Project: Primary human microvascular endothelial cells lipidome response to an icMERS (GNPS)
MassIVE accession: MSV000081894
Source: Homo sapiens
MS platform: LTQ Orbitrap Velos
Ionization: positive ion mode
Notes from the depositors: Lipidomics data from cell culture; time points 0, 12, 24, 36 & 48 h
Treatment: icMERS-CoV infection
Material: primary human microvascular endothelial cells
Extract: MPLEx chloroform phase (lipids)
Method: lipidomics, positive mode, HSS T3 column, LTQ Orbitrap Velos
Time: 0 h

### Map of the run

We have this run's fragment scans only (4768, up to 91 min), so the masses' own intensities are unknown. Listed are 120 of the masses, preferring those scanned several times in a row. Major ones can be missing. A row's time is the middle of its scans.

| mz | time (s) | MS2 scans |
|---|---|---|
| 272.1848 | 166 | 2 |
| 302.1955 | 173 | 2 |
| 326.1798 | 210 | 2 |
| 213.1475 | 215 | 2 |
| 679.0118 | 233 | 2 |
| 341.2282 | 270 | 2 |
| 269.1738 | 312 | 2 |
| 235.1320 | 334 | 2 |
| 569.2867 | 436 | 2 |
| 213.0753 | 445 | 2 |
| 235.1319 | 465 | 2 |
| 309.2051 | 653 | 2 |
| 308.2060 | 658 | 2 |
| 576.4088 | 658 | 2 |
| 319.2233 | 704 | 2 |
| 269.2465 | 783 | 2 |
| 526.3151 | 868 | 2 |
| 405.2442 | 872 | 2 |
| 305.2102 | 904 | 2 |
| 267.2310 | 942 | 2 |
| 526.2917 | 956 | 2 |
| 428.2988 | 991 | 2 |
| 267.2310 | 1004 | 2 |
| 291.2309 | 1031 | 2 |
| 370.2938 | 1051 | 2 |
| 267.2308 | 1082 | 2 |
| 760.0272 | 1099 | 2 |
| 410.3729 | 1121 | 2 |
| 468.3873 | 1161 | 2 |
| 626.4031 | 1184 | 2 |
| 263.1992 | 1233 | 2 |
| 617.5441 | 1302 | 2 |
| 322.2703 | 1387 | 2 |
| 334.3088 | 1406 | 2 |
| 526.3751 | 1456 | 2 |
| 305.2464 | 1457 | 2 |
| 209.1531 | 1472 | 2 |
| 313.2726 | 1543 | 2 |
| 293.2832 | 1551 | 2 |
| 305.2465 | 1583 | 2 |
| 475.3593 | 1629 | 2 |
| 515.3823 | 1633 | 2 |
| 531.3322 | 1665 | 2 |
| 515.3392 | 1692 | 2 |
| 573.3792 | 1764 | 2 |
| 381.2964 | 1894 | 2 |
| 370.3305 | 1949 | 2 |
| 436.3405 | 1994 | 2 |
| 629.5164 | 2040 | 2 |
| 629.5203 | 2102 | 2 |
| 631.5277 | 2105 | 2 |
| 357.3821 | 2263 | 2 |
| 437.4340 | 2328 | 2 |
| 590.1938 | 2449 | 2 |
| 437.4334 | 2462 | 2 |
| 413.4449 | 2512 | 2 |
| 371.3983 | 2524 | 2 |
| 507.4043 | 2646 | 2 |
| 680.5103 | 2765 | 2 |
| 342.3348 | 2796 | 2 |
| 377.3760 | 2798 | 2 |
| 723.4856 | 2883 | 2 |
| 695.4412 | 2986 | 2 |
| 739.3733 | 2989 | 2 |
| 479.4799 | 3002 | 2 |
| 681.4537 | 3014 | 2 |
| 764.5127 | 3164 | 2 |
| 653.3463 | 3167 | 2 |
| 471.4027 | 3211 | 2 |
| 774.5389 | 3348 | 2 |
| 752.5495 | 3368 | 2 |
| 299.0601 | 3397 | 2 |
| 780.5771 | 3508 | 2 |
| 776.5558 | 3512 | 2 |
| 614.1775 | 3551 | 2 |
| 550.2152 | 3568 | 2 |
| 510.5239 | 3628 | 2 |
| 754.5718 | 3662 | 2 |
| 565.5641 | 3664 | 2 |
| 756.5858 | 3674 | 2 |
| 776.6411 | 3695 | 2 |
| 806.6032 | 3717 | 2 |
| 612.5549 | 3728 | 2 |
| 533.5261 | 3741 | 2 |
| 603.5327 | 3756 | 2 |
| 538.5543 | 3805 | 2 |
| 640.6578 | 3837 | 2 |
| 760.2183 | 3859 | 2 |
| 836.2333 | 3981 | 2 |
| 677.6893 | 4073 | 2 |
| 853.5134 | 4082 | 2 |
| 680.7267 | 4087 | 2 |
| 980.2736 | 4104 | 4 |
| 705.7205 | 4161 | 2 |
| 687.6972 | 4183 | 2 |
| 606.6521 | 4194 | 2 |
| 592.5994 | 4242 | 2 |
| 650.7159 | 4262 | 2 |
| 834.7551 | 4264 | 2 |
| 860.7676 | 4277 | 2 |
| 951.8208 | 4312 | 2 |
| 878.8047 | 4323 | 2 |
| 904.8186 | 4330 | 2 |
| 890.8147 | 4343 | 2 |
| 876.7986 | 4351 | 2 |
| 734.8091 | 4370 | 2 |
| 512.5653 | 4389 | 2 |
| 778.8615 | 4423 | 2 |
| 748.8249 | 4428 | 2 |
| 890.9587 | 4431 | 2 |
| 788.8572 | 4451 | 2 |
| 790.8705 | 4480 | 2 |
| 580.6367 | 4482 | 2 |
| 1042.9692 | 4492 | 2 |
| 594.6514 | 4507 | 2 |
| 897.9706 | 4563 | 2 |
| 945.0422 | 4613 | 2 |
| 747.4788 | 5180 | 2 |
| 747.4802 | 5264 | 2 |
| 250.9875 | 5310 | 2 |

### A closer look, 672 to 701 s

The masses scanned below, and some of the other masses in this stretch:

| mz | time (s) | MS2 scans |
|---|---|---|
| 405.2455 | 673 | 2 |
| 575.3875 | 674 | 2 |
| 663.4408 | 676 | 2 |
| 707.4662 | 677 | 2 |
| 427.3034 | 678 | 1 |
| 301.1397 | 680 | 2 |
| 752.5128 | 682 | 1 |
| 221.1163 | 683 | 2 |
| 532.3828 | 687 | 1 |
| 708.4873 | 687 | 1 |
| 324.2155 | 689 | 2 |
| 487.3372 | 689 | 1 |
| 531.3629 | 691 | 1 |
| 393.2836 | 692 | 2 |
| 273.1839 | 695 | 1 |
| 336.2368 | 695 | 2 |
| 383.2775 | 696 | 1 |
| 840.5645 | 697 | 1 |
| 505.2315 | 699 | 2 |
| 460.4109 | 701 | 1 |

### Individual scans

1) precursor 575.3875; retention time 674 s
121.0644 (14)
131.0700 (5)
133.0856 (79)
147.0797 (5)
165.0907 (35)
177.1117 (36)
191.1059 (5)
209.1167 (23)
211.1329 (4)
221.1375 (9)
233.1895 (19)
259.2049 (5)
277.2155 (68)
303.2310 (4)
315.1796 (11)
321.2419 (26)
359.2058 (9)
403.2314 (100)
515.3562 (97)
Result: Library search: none. Formula: undetermined. Small ions: 165.0907 C10H13O2+, 133.0856 C6H13O3+, 131.0700 C6H11O3+, 121.0644 C8H9O+. Possible markers: 133.0856 (polyethylene glycol unit).

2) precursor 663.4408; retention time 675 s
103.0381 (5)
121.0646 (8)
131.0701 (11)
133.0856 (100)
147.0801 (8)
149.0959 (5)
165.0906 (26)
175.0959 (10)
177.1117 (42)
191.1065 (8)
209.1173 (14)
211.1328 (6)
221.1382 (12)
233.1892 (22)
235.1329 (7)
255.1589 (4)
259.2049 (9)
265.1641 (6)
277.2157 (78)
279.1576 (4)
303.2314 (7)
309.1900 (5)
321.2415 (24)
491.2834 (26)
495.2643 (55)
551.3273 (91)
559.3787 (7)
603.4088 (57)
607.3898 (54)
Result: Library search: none. Candidate ion formulas, none certain: C33H63N2O11+, score 0.09. Small ions: 133.0856 C6H13O3+, 131.0701 C6H11O3+, 121.0646 C8H9O+. Possible markers: 133.0856 (polyethylene glycol unit).

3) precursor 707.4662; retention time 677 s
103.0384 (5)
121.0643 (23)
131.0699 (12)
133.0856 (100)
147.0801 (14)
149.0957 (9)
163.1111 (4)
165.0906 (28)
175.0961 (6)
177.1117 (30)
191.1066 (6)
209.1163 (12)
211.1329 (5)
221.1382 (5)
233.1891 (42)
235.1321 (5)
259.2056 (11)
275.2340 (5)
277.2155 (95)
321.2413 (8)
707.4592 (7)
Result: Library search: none. Candidate ion formulas, none certain: C35H67N2O12+, score 0.38. Small ions: 149.0957 C10H13O+, 133.0856 C6H13O3+, 131.0699 C6H11O3+, 121.0643 C8H9O+. Possible markers: 133.0856 (polyethylene glycol unit).

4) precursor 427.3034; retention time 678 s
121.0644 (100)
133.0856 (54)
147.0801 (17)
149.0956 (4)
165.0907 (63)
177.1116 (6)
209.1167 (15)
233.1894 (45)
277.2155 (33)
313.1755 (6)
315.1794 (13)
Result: Tentatively CC(C)(C)CC(C)(C)c1ccc(OCCOCCOCCOCCOCCO)cc1 (C24H42O6, [M+H]+).
Peak assignments: 121.0644 = C8H9O+; 147.0801 = C10H11O+; 149.0956 = C10H13O+; 165.0907 = C10H13O2+; 209.1167 = C12H17O3+; 233.1894 = C16H25O+ (C8H18O5 lost); 277.2155 = C18H29O2+ (C6H14O4 lost); 315.1794 = C16H27O6+ (C8H16 lost)
Candidates for C24H42O6 [M+H]+, with the chance of each: CC(C)(C)CC(C)(C)c1ccc(OCCOCCOCCOCCOCCO)cc1 69%; CCCCCC(C)(C)c1ccc(OCCOCCOCCOCCOCCO)cc1 4%; none of these 27%

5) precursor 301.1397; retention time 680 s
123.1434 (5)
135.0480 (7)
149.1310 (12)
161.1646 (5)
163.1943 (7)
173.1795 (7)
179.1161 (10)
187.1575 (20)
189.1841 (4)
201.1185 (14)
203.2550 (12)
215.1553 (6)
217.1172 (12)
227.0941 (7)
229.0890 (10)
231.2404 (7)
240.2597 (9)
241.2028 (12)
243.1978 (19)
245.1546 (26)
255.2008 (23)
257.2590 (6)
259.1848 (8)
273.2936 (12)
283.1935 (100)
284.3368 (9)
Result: Tentative composition C16H22NaO4+. Another ion of the same compound would help confirm this.

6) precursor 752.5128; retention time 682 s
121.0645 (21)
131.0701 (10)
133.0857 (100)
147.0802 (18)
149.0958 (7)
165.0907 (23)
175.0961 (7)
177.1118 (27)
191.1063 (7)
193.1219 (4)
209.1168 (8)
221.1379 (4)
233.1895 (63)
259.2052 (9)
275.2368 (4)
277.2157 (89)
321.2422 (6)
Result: [M+NH4]+ of C38H70O13; a weak lead is CC(C)(C)CC(C)(C)c1ccc(OCCOCCOCCOCCOCCOCCOCCOCCOCCOCCOCCOCCO)cc1 or something close to it.
Peak assignments: 121.0645 = C8H9O+; 131.0701 = C6H11O3+; 133.0857 = C6H13O3+; 147.0802 = C10H11O+; 149.0958 = C10H13O+; 165.0907 = C10H13O2+; 175.0961 = C8H15O4+; 177.1118 = C8H17O4+; 191.1063 = C12H15O2+; 193.1219 = C12H17O2+; 209.1168 = C12H17O3+; 221.1379 = C10H21O5+; 233.1895 = C16H25O+; 259.2052 = C18H27O+; 275.2368 = C19H31O+; 277.2157 = C18H29O2+; 321.2422 = C20H33O3+
Candidates for C38H70O13 [M+NH4]+, with the chance of each: CC(C)(C)CC(C)(C)c1ccc(OCCOCCOCCOCCOCCOCCOCCOCCOCCOCCOCCOCCO)cc1 25%; CCCCCCCCc1ccc(OCCOCCOCCOCCOCCOCCOCCOCCOCCOCCOCCOCCO)cc1 17%; none of these 58%

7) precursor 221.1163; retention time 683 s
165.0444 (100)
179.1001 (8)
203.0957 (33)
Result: Composition C13H17O3+; not identified further. This scan alone may not settle the call. Some main peaks are unassigned, so the spectrum may be mixed.

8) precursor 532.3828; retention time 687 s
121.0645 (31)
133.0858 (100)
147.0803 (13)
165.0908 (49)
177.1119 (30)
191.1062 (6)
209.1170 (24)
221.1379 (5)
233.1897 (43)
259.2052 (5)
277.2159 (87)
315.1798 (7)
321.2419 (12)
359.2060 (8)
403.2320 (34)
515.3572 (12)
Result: Likely CC(C)(C)CC(C)(C)c1ccc(OCCOCCOCCOCCOCCOCCOCCO)cc1 (C28H50O8, [M+NH4]+).
Peak assignments: 121.0645 = C8H9O+; 147.0803 = C10H11O+; 165.0908 = C10H13O2+; 191.1062 = C12H15O2+; 209.1170 = C12H17O3+; 233.1897 = C16H25O+ from *CCOc1ccc(C(C)(C)CC(C)(C)C)cc1; 259.2052 = C18H27O+; 277.2159 = C18H29O2+ from *CCOCCOc1ccc(C(C)(C)CC(C)(C)C)cc1; 315.1798 = C16H27O6+; 359.2060 = C18H31O7+ (C10H23NO lost); 403.2320 = C20H35O8+ from *c1ccc(OCCOCCOCCOCCOCCOCCOCCO)cc1; 515.3572 = C28H51O8+ (NH3 lost)
Candidates for C28H50O8 [M+NH4]+, with the chance of each: CC(C)(C)CC(C)(C)c1ccc(OCCOCCOCCOCCOCCOCCOCCO)cc1 74%; none of these 26%

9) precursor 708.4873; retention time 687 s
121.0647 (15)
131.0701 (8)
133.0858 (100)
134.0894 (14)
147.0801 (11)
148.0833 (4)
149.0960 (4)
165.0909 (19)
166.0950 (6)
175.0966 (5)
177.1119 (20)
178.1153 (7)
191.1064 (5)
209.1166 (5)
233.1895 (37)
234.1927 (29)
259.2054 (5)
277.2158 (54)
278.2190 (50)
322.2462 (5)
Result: [M+NH4]+ of C36H66O12; a weak lead is CCCCCCCCc1ccc(OCCOCCOCCOCCOCCOCCOCCOCCOCCOCCOCCO)cc1 or something close to it.
Peak assignments: 121.0647 = C8H9O+; 131.0701 = C6H11O3+; 133.0858 = C6H13O3+; 147.0801 = C10H11O+; 149.0960 = C10H13O+; 165.0909 = C10H13O2+; 175.0966 = C8H15O4+; 177.1119 = C8H17O4+; 191.1064 = C12H15O2+; 209.1166 = C12H17O3+; 233.1895 = C16H25O+; 259.2054 = C18H27O+; 277.2158 = C18H29O2+
Candidates for C36H66O12 [M+NH4]+, with the chance of each: CCCCCCCCc1ccc(OCCOCCOCCOCCOCCOCCOCCOCCOCCOCCOCCO)cc1 21%; Octoxynol-11, CC(C)(C)CC(C)(C)c1ccc(OCCOCCOCCOCCOCCOCCOCCOCCOCCOCCOCCO)cc1 19%; none of these 60%

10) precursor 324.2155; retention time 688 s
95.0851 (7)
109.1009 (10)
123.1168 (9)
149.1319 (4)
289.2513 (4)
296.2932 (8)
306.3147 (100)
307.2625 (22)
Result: Tentative composition C18H30NO4+. Some main peaks are unassigned, so the spectrum may be mixed.

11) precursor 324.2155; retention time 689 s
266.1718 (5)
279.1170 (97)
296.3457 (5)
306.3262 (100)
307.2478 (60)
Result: Tentative composition C18H30NO4+. Some main peaks are unassigned, so the spectrum may be mixed.

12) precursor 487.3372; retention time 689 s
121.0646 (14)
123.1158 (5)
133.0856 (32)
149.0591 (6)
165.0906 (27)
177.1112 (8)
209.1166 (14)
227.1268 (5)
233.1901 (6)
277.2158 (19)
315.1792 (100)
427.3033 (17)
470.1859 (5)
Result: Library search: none. Candidate ion formulas, none certain: C25H47N2O7+, score 0.10. Small ions: 133.0856 C6H13O3+, 121.0646 C8H9O+. Possible markers: 133.0856 (polyethylene glycol unit).

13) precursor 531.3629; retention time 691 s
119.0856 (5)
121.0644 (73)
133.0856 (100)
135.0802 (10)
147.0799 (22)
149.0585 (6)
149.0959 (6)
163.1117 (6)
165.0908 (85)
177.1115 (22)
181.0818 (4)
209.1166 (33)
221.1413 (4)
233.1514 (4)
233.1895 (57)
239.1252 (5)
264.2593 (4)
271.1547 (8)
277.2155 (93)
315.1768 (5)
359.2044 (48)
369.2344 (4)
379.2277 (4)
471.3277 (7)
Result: Tentative composition C27H51N2O8+.
Peak assignments: 119.0856 = C9H11+; 121.0644 = C8H9O+; 135.0802 = C9H11O+; 147.0799 = C10H11O+; 149.0585 = C9H9O2+; 149.0959 = C10H13O+; 163.1117 = C11H15O+; 165.0908 = C10H13O2+; 181.0818 = C5H13N2O5+; 209.1166 = C12H17O3+; 233.1895 = C16H25O+; 277.2155 = C18H29O2+; 359.2044 = C18H31O7+ (C9H20N2O lost)
Candidates for C27H47NO8 [M+NH4]+, with the chance of each: CC(C)(C)CC(C)(C)c1ccc(OCCOCCOCCOCCOCCOCCOC(N)=O)cc1 (in silico) 20%; none of these 80%

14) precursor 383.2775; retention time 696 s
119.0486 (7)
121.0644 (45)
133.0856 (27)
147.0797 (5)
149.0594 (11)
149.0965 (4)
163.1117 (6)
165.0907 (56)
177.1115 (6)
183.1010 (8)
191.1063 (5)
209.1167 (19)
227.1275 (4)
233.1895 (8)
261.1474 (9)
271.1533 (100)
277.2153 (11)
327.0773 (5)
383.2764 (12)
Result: Likely Triton X-45(n=4), CC(C)(C)CC(C)(C)c1ccc(OCCOCCOCCOCCO)cc1 (C22H38O5, [M+H]+). Likely class: Benzene and substituted derivatives.
Peak assignments: 119.0486 = C8H7O+; 121.0644 = C8H9O+; 147.0797 = C10H11O+; 149.0594 = C9H9O2+; 149.0965 = C10H13O+; 163.1117 = C11H15O+; 165.0907 = C10H13O2+; 183.1010 = C10H15O3+; 191.1063 = C12H15O2+; 209.1167 = C12H17O3+ (C10H22O2 lost); 227.1275 = C12H19O4+ (C10H20O lost); 233.1895 = C16H25O+ from *CCOc1ccc(C(C)(C)CC(C)(C)C)cc1; 271.1533 = C14H23O5+ from *c1ccc(OCCOCCOCCOCCO)cc1; 277.2153 = C18H29O2+ from *CCOCCOc1ccc(C(C)(C)CC(C)(C)C)cc1; 383.2764 = C22H39O5+ (precursor)
Candidates for C22H38O5 [M+H]+, with the chance of each: Triton X-45(n=4), CC(C)(C)CC(C)(C)c1ccc(OCCOCCOCCOCCO)cc1 75%; none of these 25%

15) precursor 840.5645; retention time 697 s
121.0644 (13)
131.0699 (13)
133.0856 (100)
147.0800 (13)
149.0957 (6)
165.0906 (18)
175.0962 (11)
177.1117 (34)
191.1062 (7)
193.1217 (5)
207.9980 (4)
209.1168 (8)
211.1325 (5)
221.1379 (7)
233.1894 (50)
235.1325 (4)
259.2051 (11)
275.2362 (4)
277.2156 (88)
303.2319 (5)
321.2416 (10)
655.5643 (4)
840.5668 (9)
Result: C42H82NO15+; most likely C42H78O15 as [M+NH4]+. No structure assigned.
Peak assignments: 121.0644 = C8H9O+; 131.0699 = C6H11O3+; 133.0856 = C6H13O3+; 147.0800 = C10H11O+; 149.0957 = C10H13O+; 165.0906 = C10H13O2+; 175.0962 = C8H15O4+; 177.1117 = C8H17O4+; 191.1062 = C12H15O2+; 193.1217 = C12H17O2+; 209.1168 = C12H17O3+; 211.1325 = C12H19O3+; 221.1379 = C10H21O5+; 233.1894 = C16H25O+; 235.1325 = C14H19O3+; 259.2051 = C18H27O+; 275.2362 = C19H31O+; 277.2156 = C18H29O2+; 303.2319 = C20H31O2+; 321.2416 = C20H33O3+; 840.5668 = C42H82NO15+ (precursor)
Candidates for C42H78O15 [M+NH4]+, with the chance of each: Triton X-100.14, CC(C)(C)CC(C)(C)c1ccc(OCCOCCOCCOCCOCCOCCOCCOCCOCCOCCOCCOCCOCCOCCO)cc1 45%; CCCCCCCCc1ccc(OCCOCCOCCOCCOCCOCCOCCOCCOCCOCCOCCOCCOCCOCCO)cc1 15%; none of these 40%

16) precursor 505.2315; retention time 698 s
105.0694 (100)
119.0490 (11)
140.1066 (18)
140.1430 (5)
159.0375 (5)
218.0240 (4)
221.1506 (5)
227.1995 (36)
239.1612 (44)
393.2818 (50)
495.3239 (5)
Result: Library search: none. Formula: undetermined. Small ions: 140.1430 C9H18N+, 140.1066 C8H14NO+, 105.0694 C8H9+.

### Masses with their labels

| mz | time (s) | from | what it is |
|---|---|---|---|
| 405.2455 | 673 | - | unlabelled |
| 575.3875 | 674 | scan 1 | unlabelled |
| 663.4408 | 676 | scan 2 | unlabelled |
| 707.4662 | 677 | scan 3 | unlabelled |
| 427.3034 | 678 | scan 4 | tentatively CC(C)(C)CC(C)(C)c1ccc(OCCOCCOCCOCCOCCO)cc1, C24H42O6 [M+H]+, usually a lab contaminant |
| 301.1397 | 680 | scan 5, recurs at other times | tentatively C16H22NaO4+ (perhaps background, or a peak's tail) |
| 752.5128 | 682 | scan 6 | tentatively CC(C)(C)CC(C)(C)c1ccc(OCCOCCOCCOCCOCCOCCOCCOCCOCCOCCOCCOCCO)cc1 or an isomer, C38H70O13 [M+NH4]+, usually a lab contaminant |
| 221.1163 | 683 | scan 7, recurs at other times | probably C13H17O3+ (the spectrum may be mixed) (perhaps background, or a peak's tail) |
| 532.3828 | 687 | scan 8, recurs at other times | likely CC(C)(C)CC(C)(C)c1ccc(OCCOCCOCCOCCOCCOCCOCCO)cc1, C28H50O8 [M+NH4]+, usually a lab contaminant (perhaps background, or a peak's tail) |
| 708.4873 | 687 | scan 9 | tentatively CCCCCCCCc1ccc(OCCOCCOCCOCCOCCOCCOCCOCCOCCOCCOCCO)cc1 or an isomer, C36H66O12 [M+NH4]+, usually a lab contaminant |
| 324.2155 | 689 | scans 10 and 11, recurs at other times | tentatively C18H30NO4+ (the spectrum may be mixed) (perhaps background, or a peak's tail) |
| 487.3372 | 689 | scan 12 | unlabelled |
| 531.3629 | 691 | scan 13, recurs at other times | tentatively C27H51N2O8+ (perhaps background, or a peak's tail) |
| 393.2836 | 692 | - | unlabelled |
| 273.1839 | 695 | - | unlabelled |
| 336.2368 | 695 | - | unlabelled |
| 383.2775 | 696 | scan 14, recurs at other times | likely Triton X-45(n=4), C22H38O5 [M+H]+, usually a lab contaminant (perhaps background, or a peak's tail) |
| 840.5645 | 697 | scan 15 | probably C42H78O15 [M+NH4]+ |
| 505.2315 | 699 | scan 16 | unlabelled |
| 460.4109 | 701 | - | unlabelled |